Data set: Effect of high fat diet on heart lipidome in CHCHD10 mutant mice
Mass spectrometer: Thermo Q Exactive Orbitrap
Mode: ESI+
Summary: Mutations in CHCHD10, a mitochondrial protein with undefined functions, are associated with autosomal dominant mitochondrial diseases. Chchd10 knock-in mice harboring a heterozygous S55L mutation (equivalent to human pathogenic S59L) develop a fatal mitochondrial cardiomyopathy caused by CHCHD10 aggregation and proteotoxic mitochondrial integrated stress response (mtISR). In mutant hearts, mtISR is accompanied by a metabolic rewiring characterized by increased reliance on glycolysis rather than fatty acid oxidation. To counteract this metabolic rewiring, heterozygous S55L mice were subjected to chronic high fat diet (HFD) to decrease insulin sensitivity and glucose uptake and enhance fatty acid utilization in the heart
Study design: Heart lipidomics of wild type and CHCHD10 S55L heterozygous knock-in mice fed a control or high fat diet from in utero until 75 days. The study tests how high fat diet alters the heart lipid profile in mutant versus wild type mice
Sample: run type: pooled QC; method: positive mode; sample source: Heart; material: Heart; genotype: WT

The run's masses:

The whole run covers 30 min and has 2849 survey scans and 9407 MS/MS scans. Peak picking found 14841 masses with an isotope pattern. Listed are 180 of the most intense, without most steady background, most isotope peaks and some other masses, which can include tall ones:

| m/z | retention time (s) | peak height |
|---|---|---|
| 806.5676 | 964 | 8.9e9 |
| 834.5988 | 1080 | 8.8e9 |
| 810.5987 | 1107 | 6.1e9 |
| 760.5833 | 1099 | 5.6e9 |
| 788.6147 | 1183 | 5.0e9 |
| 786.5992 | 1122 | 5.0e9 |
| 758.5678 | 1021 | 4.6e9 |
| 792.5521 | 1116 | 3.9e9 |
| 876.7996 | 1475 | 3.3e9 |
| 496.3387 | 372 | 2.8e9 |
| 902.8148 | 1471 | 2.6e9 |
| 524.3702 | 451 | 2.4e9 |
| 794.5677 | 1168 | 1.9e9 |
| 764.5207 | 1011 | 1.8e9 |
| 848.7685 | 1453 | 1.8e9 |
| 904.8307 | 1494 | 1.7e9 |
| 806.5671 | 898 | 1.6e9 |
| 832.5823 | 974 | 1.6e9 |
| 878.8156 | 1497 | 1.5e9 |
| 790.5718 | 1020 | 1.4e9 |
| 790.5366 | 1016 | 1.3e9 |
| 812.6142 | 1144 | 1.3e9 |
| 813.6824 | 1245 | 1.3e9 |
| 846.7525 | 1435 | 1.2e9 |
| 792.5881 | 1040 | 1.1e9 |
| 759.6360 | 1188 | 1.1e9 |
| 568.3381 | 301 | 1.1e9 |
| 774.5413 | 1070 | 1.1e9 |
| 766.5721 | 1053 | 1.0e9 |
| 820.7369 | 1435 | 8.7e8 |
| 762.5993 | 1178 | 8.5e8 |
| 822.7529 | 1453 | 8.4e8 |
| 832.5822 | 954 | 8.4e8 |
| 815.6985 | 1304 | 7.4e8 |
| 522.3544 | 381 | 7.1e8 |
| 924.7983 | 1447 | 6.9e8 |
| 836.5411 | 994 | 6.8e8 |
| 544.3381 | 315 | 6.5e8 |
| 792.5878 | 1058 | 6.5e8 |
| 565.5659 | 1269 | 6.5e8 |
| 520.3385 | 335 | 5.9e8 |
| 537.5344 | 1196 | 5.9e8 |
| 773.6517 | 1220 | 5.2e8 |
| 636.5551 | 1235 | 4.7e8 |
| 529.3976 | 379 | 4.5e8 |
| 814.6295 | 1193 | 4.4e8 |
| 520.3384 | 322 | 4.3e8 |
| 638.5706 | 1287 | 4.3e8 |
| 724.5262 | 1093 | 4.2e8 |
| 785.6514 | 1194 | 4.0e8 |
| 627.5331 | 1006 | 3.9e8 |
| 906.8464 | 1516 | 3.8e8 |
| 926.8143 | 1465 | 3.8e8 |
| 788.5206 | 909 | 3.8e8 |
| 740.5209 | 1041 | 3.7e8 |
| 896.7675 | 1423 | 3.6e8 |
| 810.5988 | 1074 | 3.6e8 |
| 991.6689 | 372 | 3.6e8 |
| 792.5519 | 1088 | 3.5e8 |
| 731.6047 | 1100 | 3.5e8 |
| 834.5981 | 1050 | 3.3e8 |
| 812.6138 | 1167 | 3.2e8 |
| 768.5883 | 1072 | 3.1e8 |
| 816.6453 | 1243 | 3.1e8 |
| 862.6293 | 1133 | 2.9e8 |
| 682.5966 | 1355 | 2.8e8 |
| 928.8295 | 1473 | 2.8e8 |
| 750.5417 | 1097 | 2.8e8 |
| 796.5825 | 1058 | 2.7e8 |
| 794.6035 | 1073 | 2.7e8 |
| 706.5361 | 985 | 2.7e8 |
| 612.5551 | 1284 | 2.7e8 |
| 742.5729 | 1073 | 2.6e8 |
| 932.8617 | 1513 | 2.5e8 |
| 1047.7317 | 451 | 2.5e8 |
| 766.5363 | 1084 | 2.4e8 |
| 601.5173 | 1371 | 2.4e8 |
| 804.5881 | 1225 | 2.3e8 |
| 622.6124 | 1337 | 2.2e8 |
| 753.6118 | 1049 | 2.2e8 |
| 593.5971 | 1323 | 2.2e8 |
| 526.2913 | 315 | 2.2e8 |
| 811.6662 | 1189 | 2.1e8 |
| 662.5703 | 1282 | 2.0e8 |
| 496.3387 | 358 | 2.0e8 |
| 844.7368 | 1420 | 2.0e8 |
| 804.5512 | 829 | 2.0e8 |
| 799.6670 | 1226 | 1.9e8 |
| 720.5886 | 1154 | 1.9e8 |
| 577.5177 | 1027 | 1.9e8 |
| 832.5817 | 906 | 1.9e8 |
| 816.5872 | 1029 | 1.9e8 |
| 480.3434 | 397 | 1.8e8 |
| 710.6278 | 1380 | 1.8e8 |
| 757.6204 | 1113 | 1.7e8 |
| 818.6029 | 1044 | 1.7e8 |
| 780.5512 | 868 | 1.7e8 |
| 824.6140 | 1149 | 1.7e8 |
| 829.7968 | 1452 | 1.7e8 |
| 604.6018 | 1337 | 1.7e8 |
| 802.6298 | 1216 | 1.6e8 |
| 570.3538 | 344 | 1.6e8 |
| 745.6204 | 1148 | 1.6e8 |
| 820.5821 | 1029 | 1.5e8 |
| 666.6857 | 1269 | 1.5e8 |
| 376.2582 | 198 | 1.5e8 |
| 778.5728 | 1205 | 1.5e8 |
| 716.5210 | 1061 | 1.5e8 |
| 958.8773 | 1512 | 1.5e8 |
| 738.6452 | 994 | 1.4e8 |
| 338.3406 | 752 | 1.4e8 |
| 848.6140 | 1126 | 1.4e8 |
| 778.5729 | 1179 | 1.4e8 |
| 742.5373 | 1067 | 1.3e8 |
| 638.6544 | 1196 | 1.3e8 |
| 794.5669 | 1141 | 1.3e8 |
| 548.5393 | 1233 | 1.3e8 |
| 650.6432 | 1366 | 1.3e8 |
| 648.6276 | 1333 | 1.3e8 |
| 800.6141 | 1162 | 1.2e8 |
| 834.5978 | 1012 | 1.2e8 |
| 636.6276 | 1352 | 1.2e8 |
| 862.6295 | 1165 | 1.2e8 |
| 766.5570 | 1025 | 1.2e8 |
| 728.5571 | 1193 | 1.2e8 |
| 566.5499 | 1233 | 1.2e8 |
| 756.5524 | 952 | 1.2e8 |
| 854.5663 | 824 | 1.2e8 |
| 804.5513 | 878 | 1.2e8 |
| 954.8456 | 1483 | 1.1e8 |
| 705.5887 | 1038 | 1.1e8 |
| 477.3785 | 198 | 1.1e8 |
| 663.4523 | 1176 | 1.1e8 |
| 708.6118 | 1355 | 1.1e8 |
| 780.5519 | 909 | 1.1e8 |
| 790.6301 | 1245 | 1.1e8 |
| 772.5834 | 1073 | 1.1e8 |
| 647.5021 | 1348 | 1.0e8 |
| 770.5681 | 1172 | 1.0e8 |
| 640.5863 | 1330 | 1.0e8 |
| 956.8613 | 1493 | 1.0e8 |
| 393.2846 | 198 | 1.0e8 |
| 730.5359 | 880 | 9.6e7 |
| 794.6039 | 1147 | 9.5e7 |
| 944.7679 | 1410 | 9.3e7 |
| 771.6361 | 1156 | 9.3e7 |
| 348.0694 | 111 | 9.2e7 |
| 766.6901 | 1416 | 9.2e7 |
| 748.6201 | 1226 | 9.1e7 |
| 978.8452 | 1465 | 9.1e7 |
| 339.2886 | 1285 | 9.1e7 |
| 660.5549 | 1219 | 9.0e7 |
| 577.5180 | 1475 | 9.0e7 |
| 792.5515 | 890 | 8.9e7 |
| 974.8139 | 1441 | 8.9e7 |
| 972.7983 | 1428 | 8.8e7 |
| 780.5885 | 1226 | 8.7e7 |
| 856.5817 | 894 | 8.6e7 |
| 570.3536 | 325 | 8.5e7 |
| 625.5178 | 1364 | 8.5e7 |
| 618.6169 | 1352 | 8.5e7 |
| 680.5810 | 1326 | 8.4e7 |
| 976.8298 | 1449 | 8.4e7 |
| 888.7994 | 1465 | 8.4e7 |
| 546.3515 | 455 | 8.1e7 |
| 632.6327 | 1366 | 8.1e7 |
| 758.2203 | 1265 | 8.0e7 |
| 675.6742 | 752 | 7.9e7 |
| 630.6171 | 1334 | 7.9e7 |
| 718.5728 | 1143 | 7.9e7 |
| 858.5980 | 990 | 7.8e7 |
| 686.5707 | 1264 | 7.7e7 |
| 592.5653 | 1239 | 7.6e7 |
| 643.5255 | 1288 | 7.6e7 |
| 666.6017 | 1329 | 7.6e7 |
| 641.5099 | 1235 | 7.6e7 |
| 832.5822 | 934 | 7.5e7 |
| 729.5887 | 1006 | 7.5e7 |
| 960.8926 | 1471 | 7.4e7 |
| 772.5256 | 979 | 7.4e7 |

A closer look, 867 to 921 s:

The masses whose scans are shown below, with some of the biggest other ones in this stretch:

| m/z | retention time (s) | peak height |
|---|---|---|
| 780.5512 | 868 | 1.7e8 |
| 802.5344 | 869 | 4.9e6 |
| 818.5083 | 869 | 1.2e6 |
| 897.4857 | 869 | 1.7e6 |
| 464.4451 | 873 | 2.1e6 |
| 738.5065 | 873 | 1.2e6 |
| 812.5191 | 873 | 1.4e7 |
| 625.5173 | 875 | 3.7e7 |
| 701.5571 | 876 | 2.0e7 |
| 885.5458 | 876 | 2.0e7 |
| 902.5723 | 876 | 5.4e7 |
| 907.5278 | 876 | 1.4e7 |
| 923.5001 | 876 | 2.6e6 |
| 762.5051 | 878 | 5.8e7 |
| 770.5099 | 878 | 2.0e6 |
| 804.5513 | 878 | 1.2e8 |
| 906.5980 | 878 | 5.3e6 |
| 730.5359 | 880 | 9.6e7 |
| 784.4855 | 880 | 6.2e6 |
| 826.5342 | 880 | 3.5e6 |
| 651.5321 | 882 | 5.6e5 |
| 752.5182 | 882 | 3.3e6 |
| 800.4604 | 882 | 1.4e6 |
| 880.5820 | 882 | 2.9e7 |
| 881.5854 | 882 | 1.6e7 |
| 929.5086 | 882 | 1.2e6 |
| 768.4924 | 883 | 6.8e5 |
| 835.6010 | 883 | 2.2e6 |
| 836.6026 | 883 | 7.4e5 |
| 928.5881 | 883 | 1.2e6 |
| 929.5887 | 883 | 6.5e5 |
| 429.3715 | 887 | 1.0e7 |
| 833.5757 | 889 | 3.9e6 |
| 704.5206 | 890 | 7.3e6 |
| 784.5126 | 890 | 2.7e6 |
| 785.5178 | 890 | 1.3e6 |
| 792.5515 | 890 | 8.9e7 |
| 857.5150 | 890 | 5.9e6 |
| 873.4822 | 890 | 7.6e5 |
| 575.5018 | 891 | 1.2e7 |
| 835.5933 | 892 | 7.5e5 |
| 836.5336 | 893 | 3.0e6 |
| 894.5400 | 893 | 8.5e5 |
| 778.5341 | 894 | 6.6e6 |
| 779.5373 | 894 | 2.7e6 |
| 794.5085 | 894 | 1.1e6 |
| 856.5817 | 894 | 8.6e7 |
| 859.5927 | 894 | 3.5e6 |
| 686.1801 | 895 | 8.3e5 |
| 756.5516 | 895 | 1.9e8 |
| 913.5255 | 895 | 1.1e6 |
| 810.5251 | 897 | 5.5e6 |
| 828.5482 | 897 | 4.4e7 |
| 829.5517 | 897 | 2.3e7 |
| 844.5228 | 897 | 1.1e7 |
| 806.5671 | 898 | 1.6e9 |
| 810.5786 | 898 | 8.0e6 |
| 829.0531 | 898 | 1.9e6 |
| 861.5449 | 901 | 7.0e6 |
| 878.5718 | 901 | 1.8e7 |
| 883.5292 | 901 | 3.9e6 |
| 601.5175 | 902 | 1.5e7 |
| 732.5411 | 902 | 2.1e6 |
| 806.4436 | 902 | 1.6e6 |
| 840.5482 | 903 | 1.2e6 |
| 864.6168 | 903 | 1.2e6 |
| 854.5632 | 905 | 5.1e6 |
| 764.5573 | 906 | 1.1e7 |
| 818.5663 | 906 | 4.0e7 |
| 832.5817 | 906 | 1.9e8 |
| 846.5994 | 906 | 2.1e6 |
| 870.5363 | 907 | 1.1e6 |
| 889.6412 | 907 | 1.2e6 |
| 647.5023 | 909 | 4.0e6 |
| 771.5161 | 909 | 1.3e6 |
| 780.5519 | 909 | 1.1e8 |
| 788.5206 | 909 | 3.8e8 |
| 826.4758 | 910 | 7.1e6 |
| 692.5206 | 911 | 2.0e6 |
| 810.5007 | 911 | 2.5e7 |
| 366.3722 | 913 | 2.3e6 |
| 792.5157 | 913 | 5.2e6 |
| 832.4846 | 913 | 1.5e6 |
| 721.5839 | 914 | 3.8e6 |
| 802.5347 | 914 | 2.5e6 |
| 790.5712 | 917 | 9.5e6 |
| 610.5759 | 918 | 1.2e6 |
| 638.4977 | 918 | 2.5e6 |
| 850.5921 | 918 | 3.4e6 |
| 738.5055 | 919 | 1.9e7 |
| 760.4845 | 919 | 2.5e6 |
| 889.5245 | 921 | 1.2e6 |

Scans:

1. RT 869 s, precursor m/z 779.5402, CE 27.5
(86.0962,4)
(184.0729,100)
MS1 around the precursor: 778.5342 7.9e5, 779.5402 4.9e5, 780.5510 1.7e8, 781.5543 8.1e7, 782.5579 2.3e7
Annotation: Likely the lipid PC 36:6 (C44H76NO8P, [M+H]+). The selected precursor is its M+1 isotope peak. Estimated probability 0.89.

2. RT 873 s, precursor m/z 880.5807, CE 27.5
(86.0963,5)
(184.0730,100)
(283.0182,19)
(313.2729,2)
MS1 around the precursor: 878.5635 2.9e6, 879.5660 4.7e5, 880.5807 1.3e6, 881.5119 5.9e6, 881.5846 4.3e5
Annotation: Level 3: PC 44:11 | C52H82NO8P | [M+H]+.
Annotated peaks: m/z 86.0963 C5H12N+

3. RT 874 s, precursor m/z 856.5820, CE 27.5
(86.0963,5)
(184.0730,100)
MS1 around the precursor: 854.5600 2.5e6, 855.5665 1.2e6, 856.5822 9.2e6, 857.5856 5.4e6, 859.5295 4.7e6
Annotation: Lipid PC 42:9 (C50H82NO8P, [M+H]+); chains and positions are not fixed. Estimated probability 0.97.
Annotated peaks: m/z 86.0963 C5H12N+

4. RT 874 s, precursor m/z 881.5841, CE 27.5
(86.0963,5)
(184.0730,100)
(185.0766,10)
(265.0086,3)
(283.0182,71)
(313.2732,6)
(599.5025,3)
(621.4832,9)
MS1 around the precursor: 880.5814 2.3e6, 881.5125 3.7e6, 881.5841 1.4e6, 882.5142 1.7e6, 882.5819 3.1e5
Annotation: Best ion formula, uncertain: C52H83NO8P+. The selected precursor is its M+1 isotope peak. Estimated probability 0.70. The spectrum may be mixed.

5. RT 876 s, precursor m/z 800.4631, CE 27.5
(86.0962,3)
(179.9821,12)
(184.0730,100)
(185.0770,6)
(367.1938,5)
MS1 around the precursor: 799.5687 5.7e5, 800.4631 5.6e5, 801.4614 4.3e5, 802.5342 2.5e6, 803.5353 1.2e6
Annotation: Tentatively the lipid PE 38:7 (C43H72NO8P, [M+K]+). Another ion of the same compound would help confirm this. Estimated probability 0.57.
Annotated peaks: m/z 179.9821 C2H8KNO4P+

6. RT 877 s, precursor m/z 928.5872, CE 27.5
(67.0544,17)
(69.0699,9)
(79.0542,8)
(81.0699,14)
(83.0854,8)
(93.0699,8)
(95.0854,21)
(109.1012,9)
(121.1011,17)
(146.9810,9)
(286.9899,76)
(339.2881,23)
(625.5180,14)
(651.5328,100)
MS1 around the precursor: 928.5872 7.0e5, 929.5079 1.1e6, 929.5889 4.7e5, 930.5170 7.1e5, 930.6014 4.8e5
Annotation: Tentatively the lipid PI 40:6 (C49H83O13P, [M+NH4]+). A better scan would help confirm this. Estimated probability 0.56.
Annotated peaks: m/z 67.0544 C5H7+ | m/z 69.0699 C5H9+ | m/z 79.0542 C6H7+ | m/z 81.0699 C6H9+ | m/z 83.0854 C6H11+ | m/z 93.0699 C7H9+ | m/z 95.0854 C7H11+ | m/z 109.1012 C8H13+ | m/z 121.1011 C9H13+ | m/z 339.2881 C21H39O3+

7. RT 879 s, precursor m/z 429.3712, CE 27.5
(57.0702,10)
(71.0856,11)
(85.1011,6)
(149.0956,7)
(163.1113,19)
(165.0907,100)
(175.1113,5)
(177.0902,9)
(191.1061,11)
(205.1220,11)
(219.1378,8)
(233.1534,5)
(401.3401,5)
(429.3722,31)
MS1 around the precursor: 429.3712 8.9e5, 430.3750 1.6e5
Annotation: Composition C29H49O2+; not identified further. Estimated probability 0.99.
Annotated peaks: m/z 57.0702 C4H9+ | m/z 71.0856 C5H11+ | m/z 85.1011 C6H13+ | m/z 149.0956 C10H13O+ | m/z 163.1113 C11H15O+ | m/z 165.0907 C10H13O2+ | m/z 175.1113 C12H15O+ | m/z 177.0902 C11H13O2+ | m/z 191.1061 C12H15O2+ | m/z 205.1220 C13H17O2+ | m/z 219.1378 C14H19O2+ | m/z 233.1534 C15H21O2+ | m/z 401.3401 C27H45O2+ loss of C2H4 | m/z 429.3722 C29H49O2+ (precursor)

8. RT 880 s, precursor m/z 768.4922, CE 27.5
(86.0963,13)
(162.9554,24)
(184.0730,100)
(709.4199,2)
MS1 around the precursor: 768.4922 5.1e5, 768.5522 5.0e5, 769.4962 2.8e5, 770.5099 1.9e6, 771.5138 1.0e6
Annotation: C40H76KNO8P+; most likely C40H76NO8P as [M+K]+. No structure assigned. Another ion of the same compound would help confirm this. Estimated probability 0.73.
Annotated peaks: m/z 86.0963 C5H12N+ | m/z 162.9554 C2H5KO4P+

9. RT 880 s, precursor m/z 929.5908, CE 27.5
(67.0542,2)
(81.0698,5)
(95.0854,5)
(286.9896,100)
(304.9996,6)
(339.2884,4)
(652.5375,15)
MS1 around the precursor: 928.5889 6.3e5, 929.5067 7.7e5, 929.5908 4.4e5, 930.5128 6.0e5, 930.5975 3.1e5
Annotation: Tentatively the lipid PI 40:6 (C49H83O13P, [M+NH4]+). The selected precursor is its M+1 isotope peak. Estimated probability 0.56. The spectrum may be mixed.

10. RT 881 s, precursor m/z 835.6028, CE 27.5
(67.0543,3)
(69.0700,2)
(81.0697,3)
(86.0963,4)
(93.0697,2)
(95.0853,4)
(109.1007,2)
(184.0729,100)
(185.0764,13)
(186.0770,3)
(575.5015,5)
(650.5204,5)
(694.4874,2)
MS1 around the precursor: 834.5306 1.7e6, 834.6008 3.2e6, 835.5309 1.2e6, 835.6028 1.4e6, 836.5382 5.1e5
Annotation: Lipid PC 40:6 (C48H84NO8P, [M+H]+); chains and positions are not fixed. The selected precursor is its M+1 isotope peak. Estimated probability 0.91.

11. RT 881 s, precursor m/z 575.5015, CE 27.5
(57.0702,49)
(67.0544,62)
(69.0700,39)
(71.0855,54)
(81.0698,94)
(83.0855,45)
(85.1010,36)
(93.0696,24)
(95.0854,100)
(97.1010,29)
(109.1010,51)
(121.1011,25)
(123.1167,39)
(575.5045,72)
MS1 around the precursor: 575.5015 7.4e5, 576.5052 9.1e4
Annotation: C37H67O4+; most likely C37H68O5 as [M+H-H2O]+. No structure assigned. Estimated probability 0.94.
Annotated peaks: m/z 57.0702 C4H9+ | m/z 67.0544 C5H7+ | m/z 69.0700 C5H9+ | m/z 71.0855 C5H11+ | m/z 81.0698 C6H9+ | m/z 83.0855 C6H11+ | m/z 85.1010 C6H13+ | m/z 93.0696 C7H9+ | m/z 95.0854 C7H11+ | m/z 97.1010 C7H13+ | m/z 109.1010 C8H13+ | m/z 121.1011 C9H13+ | m/z 123.1167 C9H15+ | m/z 575.5045 C37H67O4+ (precursor)

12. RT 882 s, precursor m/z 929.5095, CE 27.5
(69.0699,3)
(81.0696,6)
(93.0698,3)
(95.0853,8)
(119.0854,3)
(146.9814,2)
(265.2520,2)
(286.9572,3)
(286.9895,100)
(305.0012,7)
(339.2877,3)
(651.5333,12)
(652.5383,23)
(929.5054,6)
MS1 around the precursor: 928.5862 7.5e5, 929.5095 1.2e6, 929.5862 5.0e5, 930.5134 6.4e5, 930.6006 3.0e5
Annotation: Small ions: 95.0853 C7H11+, 81.0696 C6H9+.

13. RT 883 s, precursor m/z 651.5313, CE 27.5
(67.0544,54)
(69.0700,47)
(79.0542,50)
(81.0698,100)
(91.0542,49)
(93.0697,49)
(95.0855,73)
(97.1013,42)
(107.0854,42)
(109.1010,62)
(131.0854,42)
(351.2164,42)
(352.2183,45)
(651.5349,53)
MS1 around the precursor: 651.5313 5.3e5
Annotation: Elutes with scan 6, whose fragments include this mass, so it may be a piece formed before the scan. From this scan alone: Small ions: 131.0854 C10H11+, 109.1010 C8H13+, 107.0854 C8H11+, 97.1013 C7H13+, 95.0855 C7H11+, 93.0697 C7H9+, 91.0542 C7H7+, 81.0698 C6H9+, 79.0542 C6H7+, 69.0700 C5H9+, 67.0544 C5H7+.

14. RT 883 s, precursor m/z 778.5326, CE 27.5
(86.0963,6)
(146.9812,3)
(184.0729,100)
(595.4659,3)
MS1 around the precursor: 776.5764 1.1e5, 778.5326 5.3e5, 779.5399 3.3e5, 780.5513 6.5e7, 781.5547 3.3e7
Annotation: C44H77NO8P+; most likely C44H76NO8P as [M+H]+. No structure assigned. Estimated probability 0.97.
Annotated peaks: m/z 86.0963 C5H12N+

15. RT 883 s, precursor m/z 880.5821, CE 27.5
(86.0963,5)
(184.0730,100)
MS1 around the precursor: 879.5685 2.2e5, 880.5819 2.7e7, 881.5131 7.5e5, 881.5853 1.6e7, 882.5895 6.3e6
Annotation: Best ion formula, uncertain: C52H83NO8P+. Estimated probability 0.74.
Annotated peaks: m/z 86.0963 C5H12N+

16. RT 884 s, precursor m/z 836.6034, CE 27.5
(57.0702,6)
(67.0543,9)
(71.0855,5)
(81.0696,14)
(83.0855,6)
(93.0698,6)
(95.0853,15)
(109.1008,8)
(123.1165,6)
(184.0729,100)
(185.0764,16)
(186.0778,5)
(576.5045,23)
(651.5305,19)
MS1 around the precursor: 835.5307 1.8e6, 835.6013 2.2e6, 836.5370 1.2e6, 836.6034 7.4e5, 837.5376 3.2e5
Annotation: Best ion formula, uncertain: C48H85NO8P+. The selected precursor is its M+2 isotope peak. Estimated probability 0.53. The spectrum may be mixed.

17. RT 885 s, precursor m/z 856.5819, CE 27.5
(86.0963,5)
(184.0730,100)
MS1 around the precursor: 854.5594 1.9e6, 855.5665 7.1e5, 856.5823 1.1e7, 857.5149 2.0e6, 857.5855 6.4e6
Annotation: Lipid: PC 42:9 (C50H82NO8P, [M+H]+).
Annotated peaks: m/z 86.0963 C5H12N+

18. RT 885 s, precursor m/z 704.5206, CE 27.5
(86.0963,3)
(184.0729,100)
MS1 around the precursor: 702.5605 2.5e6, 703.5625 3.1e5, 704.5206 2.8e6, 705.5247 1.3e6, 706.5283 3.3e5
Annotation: Lipid PC 30:1 (C38H74NO8P, [M+H]+); chains and positions are not fixed. Estimated probability 0.98.

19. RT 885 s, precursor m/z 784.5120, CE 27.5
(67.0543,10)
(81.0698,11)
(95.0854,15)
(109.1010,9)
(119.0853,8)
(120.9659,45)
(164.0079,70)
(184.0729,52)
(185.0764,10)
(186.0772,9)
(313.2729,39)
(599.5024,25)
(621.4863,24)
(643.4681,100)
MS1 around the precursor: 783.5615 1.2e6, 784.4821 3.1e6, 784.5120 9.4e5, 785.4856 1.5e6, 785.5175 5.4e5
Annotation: C42H75NO10P+; most likely C42H74NO10P as [M+H]+. No structure assigned. Estimated probability 0.76. The spectrum may be mixed.
Annotated peaks: m/z 67.0543 C5H7+ | m/z 81.0698 C6H9+ | m/z 95.0854 C7H11+ | m/z 109.1010 C8H13+ | m/z 119.0853 C9H11+ | m/z 313.2729 C19H37O3+ | m/z 599.5024 C39H67O4+ | m/z 643.4681 C36H68O7P+

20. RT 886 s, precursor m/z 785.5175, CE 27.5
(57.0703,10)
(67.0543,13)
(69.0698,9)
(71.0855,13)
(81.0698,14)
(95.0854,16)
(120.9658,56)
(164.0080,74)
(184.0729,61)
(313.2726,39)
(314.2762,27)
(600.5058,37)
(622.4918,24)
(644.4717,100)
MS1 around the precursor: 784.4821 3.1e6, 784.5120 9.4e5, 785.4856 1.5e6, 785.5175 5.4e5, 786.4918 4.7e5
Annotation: Best ion formula, uncertain: C42H75NO10P+. The selected precursor is its M+1 isotope peak. The spectrum may be mixed.

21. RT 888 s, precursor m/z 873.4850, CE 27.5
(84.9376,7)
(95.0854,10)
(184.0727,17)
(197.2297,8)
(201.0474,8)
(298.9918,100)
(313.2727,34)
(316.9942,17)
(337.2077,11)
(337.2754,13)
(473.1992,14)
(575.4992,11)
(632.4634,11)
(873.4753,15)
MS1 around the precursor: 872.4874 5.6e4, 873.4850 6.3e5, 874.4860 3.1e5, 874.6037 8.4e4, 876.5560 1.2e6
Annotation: Small ions: 95.0854 C7H11+.

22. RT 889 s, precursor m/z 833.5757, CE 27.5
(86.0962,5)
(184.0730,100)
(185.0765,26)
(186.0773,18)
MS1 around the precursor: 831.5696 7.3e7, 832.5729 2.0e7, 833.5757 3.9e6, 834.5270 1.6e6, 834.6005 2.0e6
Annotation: Best ion formula, uncertain: C47H82N2O8P+. Another ion of the same compound would help confirm this. Estimated probability 0.57.
Annotated peaks: m/z 86.0962 C5H12N+

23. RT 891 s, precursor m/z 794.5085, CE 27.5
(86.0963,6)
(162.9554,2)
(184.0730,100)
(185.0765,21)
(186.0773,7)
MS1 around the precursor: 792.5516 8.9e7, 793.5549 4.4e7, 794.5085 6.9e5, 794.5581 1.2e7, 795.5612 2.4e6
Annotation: [M+K]+ of C42H78NO8P; a weak lead is PE-NMe(16:0/20:3(8Z,11Z,14Z)), CCCCCC=CCC=CCC=CCCCCCCC(=O)OC(COC(=O)CCCCCCCCCCCCCCC)COP(=O)(O)OCCNC or something close to it. Another ion of the same compound would help confirm this. Estimated probability 0.51. The spectrum may be mixed.
Annotated peaks: m/z 86.0963 C5H12N+

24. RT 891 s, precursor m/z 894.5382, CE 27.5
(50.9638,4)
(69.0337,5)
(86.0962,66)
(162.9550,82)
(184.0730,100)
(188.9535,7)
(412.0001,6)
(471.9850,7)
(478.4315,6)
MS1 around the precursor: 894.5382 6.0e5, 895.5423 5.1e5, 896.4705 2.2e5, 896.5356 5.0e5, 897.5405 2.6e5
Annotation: This mass peaks at the same time as that of scan 3, and the two masses fit one molecule, C50H82NO8P, as [M+H]+ there and [M+K]+ here. Likely the lipid PC 42:9 (C50H82NO8P, [M+K]+). Another ion of the same compound would help confirm this. Estimated probability 0.89.
Annotated peaks: m/z 50.9638 CK+ | m/z 69.0337 C4H5O+ | m/z 86.0962 C5H12N+ | m/z 162.9550 C2H5KO4P+

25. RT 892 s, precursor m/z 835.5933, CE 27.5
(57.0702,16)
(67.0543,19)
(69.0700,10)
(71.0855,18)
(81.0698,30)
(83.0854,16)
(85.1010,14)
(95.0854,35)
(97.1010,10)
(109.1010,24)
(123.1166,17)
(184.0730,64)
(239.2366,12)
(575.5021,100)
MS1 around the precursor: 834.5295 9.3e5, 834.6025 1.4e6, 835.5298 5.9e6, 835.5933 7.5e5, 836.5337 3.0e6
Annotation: Best ion formula, uncertain: C47H84N2O8P+. The spectrum may be mixed.
Annotated peaks: m/z 57.0702 C4H9+ | m/z 67.0543 C5H7+ | m/z 69.0700 C5H9+ | m/z 71.0855 C5H11+ | m/z 81.0698 C6H9+ | m/z 83.0854 C6H11+ | m/z 85.1010 C6H13+ | m/z 95.0854 C7H11+ | m/z 97.1010 C7H13+ | m/z 109.1010 C8H13+ | m/z 123.1166 C9H15+ | m/z 239.2366 C16H31O+ | m/z 575.5021 C37H67O4+

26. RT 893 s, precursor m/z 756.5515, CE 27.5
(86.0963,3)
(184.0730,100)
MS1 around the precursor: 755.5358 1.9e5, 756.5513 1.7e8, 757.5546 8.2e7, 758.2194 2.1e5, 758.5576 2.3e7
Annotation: Appears at about the same time as scan 23, and the two masses fit one molecule, C42H78NO8P, as [M+K]+ there and [M+H]+ here. So this ion is probably C42H79NO8P+.

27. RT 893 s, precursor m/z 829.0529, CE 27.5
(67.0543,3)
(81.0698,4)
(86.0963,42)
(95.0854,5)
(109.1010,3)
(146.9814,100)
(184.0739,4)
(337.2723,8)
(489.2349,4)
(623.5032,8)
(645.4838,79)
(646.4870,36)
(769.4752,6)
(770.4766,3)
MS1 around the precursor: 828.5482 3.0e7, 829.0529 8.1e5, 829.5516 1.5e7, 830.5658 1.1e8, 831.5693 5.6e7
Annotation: Small ions: 95.0854 C7H11+, 86.0963 C5H12N+. The spectrum may be mixed.

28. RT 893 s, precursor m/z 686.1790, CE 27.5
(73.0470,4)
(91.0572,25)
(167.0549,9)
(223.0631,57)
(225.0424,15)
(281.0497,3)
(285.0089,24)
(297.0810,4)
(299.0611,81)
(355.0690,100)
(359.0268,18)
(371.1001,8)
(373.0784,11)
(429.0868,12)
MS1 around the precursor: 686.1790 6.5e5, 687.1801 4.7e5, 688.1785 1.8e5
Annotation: Likely siloxane background ion. Estimated probability 0.95.

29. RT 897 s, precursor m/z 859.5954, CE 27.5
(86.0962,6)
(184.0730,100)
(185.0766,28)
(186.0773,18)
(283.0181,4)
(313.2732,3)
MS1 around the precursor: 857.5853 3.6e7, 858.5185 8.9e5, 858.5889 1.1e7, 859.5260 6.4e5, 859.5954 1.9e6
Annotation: Best ion formula, uncertain: C49H84N2O8P+. Another ion of the same compound would help confirm this. Estimated probability 0.71.
Annotated peaks: m/z 86.0962 C5H12N+

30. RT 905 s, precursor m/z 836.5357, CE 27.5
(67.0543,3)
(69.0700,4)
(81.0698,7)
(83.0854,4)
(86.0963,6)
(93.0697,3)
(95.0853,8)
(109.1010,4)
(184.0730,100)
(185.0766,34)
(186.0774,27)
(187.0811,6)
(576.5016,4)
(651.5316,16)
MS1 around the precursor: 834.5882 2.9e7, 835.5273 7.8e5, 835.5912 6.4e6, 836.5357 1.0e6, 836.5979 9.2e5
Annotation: Small ions: 95.0853 C7H11+, 86.0963 C5H12N+, 81.0698 C6H9+.

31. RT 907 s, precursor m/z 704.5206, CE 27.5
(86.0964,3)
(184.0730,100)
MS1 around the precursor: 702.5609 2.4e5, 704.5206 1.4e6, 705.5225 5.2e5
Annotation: Lipid PC 30:1 (C38H74NO8P, [M+H]+); chains and positions are not fixed. Estimated probability 0.98.

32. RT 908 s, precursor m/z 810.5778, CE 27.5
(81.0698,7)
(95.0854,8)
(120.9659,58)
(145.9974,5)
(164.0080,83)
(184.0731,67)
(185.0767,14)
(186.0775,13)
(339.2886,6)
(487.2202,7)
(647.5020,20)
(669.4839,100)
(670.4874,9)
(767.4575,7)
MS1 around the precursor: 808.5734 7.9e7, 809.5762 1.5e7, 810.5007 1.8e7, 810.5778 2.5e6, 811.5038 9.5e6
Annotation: Small ions: 95.0854 C7H11+, 81.0698 C6H9+. The spectrum may be mixed.

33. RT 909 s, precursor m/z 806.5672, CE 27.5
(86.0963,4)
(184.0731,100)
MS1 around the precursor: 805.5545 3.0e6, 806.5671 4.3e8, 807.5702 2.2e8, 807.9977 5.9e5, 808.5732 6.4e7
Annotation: Lipid PC 38:6 (C46H80NO8P, [M+H]+); chains and positions are not fixed. Estimated probability 0.96.
Annotated peaks: m/z 86.0963 C5H12N+

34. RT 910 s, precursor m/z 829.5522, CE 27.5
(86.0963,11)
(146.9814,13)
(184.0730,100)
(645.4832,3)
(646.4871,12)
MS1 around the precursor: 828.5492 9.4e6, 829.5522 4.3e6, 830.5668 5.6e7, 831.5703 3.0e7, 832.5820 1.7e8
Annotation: Best ion formula, uncertain: C46H80NNaO8P+. The selected precursor is its M+1 isotope peak. Estimated probability 0.85.

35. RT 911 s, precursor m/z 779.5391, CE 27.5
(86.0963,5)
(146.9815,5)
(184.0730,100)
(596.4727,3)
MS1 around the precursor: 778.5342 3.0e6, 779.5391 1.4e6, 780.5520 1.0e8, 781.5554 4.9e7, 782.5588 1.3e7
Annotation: Composition C42H78NNaO8P+; not identified further. Estimated probability 0.92. Class: Glycerophospholipids. The selected precursor is its M+1 isotope peak.

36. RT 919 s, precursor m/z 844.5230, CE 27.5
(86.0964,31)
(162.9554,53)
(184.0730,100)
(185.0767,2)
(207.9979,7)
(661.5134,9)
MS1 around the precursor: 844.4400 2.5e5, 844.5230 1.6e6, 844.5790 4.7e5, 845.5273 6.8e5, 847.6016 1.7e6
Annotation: Comes out with scan 33, and together they fit one molecule, C46H80NO8P, as [M+H]+ there and [M+K]+ here. Likely the lipid PC 38:6 (C46H80NO8P, [M+K]+). Another ion of the same compound would help confirm this. Estimated probability 0.88.
Annotated peaks: m/z 86.0964 C5H12N+ | m/z 162.9554 C2H5KO4P+

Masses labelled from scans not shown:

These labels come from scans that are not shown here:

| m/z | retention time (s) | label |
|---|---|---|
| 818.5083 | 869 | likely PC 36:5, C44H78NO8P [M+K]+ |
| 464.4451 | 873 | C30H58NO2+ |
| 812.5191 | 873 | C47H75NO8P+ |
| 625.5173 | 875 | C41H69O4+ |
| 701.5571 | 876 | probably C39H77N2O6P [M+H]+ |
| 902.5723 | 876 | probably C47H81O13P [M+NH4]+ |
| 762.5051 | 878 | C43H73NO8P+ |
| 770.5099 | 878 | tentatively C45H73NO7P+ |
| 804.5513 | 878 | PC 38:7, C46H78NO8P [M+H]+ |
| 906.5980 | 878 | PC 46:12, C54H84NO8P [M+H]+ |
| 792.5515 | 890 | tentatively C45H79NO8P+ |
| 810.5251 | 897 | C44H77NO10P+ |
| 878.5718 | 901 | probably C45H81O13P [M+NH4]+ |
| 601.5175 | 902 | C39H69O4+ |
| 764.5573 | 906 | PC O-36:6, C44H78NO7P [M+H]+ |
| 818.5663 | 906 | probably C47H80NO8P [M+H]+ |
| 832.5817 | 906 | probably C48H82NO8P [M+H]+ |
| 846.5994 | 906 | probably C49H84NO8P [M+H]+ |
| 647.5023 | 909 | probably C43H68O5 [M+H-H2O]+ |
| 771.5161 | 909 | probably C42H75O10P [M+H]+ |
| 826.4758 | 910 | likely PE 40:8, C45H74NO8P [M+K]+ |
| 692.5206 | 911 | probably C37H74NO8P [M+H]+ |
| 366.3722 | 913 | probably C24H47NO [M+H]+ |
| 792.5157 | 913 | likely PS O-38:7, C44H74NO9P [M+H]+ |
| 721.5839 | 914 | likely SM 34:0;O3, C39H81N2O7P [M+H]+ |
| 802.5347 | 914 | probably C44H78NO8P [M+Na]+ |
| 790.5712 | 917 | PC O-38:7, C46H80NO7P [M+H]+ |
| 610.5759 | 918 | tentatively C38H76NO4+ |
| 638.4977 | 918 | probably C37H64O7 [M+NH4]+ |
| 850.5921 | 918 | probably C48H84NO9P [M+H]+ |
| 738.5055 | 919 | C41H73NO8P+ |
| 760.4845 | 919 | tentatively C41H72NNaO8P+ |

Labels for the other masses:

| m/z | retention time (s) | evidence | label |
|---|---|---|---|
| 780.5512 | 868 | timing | probably [M+H]+ of the molecule that gives 818.5083 (likely PC 36:5) |
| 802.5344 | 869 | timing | probably [M+Na]+ of the molecule that gives 818.5083 (likely PC 36:5) |
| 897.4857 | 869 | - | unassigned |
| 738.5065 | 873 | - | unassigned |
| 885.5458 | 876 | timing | probably [M+H]+ of the molecule that gives 902.5723 (C47H81O13P) |
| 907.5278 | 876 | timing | probably [M+Na]+ of the molecule that gives 902.5723 (C47H81O13P) |
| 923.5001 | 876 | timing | probably [M+K]+ of the molecule that gives 902.5723 (C47H81O13P) |
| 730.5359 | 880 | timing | probably [M+H]+ of the molecule that gives 768.4924 (C40H76NO8P) |
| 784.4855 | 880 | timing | probably [M+Na]+ of the molecule that gives 800.4604 (tentatively PE 38:7) |
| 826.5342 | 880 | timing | probably [M+Na]+ of the molecule that gives 804.5513 (PC 38:7) |
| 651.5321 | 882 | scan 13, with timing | probably an in-source fragment of the molecule that gives 928.5881 (tentatively PI 40:6) |
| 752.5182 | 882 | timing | probably [M+Na]+ of the molecule that gives 768.4924 (C40H76NO8P) |
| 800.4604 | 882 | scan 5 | tentatively PE 38:7, C43H72NO8P [M+K]+ |
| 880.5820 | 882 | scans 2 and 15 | PC 44:11, C52H82NO8P [M+H]+ |
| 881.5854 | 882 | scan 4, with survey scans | probably an isotope peak of 880.5820 |
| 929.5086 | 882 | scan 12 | unassigned |
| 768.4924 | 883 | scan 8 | probably C40H76NO8P [M+K]+ |
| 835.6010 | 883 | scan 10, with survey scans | probably an isotope peak of 834.6001 |
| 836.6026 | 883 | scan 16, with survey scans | probably an isotope peak of 834.6001 |
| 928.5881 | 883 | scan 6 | tentatively PI 40:6, C49H83O13P [M+NH4]+ |
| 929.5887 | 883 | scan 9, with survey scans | probably an isotope peak of 928.5881 |
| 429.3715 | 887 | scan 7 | C29H49O2+ |
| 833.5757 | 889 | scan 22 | tentatively C47H82N2O8P+ |
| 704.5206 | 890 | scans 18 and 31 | PC 30:1, C38H74NO8P [M+H]+ |
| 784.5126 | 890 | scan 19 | probably C42H74NO10P [M+H]+ (the spectrum may be mixed) |
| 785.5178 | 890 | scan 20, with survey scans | probably an isotope peak of 784.5126 |
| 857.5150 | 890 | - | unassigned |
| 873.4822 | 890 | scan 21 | unassigned |
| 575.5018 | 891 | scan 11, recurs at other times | probably C37H68O5 [M+H-H2O]+ (perhaps background, or a peak's tail) |
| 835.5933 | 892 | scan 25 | tentatively C47H84N2O8P+ (the spectrum may be mixed) |
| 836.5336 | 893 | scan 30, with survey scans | probably an isotope peak of 835.5295 |
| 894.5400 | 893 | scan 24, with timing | probably [M+K]+ of the molecule that gives 856.5817 (PC 42:9) |
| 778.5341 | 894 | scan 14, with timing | probably C44H76NO8P [M+H]+, though it may just be [M+Na]+ of the molecule that gives 794.5085 (tentatively PE-NMe(16:0/20:3(8Z,11Z,14Z)) or an isomer) |
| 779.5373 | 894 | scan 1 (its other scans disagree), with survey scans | probably an isotope peak of 778.5341 |
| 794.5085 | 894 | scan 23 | tentatively PE-NMe(16:0/20:3(8Z,11Z,14Z)) or an isomer, C42H78NO8P [M+K]+ (the spectrum may be mixed) |
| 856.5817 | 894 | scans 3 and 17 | PC 42:9, C50H82NO8P [M+H]+ |
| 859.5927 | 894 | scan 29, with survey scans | probably an isotope peak of 856.5817, and not the ion that its scan alone suggests |
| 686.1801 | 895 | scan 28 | probably a siloxane background ion |
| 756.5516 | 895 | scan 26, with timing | probably [M+H]+ of the molecule that gives 794.5085 (tentatively PE-NMe(16:0/20:3(8Z,11Z,14Z)) or an isomer) |
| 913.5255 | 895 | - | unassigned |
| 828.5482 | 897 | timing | probably [M+Na]+ of the molecule that gives 806.5671 (PC 38:6) |
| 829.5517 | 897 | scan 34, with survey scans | probably an isotope peak of 828.5482 |
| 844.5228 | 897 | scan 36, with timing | probably [M+K]+ of the molecule that gives 806.5671 (PC 38:6) |
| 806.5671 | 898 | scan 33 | PC 38:6, C46H80NO8P [M+H]+ |
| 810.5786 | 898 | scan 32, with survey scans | probably an isotope peak of 806.5671 |
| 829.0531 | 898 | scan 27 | unassigned |
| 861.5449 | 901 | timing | probably [M+H]+ of the molecule that gives 878.5718 (C45H81O13P) |
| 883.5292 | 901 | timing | probably [M+Na]+ of the molecule that gives 878.5718 (C45H81O13P) |
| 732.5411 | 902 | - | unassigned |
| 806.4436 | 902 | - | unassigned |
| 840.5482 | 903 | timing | probably [M+Na]+ of the molecule that gives 818.5663 (C47H80NO8P) |
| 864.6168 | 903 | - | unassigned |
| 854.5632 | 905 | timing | probably [M+Na]+ of the molecule that gives 832.5817 (C48H82NO8P) |
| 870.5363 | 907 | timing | probably [M+K]+ of the molecule that gives 832.5817 (C48H82NO8P) |
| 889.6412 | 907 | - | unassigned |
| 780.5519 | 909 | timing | probably [M+H]+ of the molecule that gives 802.5347 (C44H78NO8P) |
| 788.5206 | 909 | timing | probably [M+H]+ of the molecule that gives 826.4758 (likely PE 40:8) |
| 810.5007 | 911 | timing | probably [M+Na]+ of the molecule that gives 826.4758 (likely PE 40:8) |
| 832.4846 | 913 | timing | probably [M+2Na-H]+ of the molecule that gives 826.4758 (likely PE 40:8) |
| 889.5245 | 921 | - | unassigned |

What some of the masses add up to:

- At 869 s, 3 masses probably come from one molecule, likely PC 36:5 (C44H78NO8P): 818.5083 [M+K]+, 780.5512 [M+H]+ and 802.5344 [M+Na]+.
- At 876 s, 4 masses probably come from one molecule, C47H81O13P: 902.5723 [M+NH4]+, 885.5458 [M+H]+, 907.5278 [M+Na]+ and 923.5001 [M+K]+.
- At 878 s, 2 masses probably come from one molecule, PC 38:7 (C46H78NO8P): 804.5513 [M+H]+ and 826.5342 [M+Na]+.
- At 882 s, 2 masses probably come from one molecule, tentatively PE 38:7 (C43H72NO8P): 800.4604 [M+K]+ and 784.4855 [M+Na]+.
- At 883 s, 2 masses probably come from one molecule, tentatively PI 40:6 (C49H83O13P): 928.5881 [M+NH4]+ and 651.5321 fragment.
- At 883 s, 3 masses probably come from one molecule, C40H76NO8P: 768.4924 [M+K]+, 730.5359 [M+H]+ and 752.5182 [M+Na]+.
- At 894 s, 2 masses probably come from one molecule, PC 42:9 (C50H82NO8P): 856.5817 [M+H]+ and 894.5400 [M+K]+.
- At 894 s, 2 masses probably come from one molecule, tentatively PE-NMe(16:0/20:3(8Z,11Z,14Z)) or an isomer (C42H78NO8P): 794.5085 [M+K]+ and 756.5516 [M+H]+.
- At 898 s, 3 masses probably come from one molecule, PC 38:6 (C46H80NO8P): 806.5671 [M+H]+, 828.5482 [M+Na]+ and 844.5228 [M+K]+.
- At 901 s, 3 masses probably come from one molecule, C45H81O13P: 878.5718 [M+NH4]+, 861.5449 [M+H]+ and 883.5292 [M+Na]+.
- At 906 s, 3 masses probably come from one molecule, C48H82NO8P: 832.5817 [M+H]+, 854.5632 [M+Na]+ and 870.5363 [M+K]+.
- At 906 s, 2 masses probably come from one molecule, C47H80NO8P: 818.5663 [M+H]+ and 840.5482 [M+Na]+.
- At 910 s, 4 masses probably come from one molecule, likely PE 40:8 (C45H74NO8P): 826.4758 [M+K]+, 788.5206 [M+H]+, 810.5007 [M+Na]+ and 832.4846 [M+2Na-H]+.
- At 914 s, 2 masses probably come from one molecule, C44H78NO8P: 802.5347 [M+Na]+ and 780.5519 [M+H]+.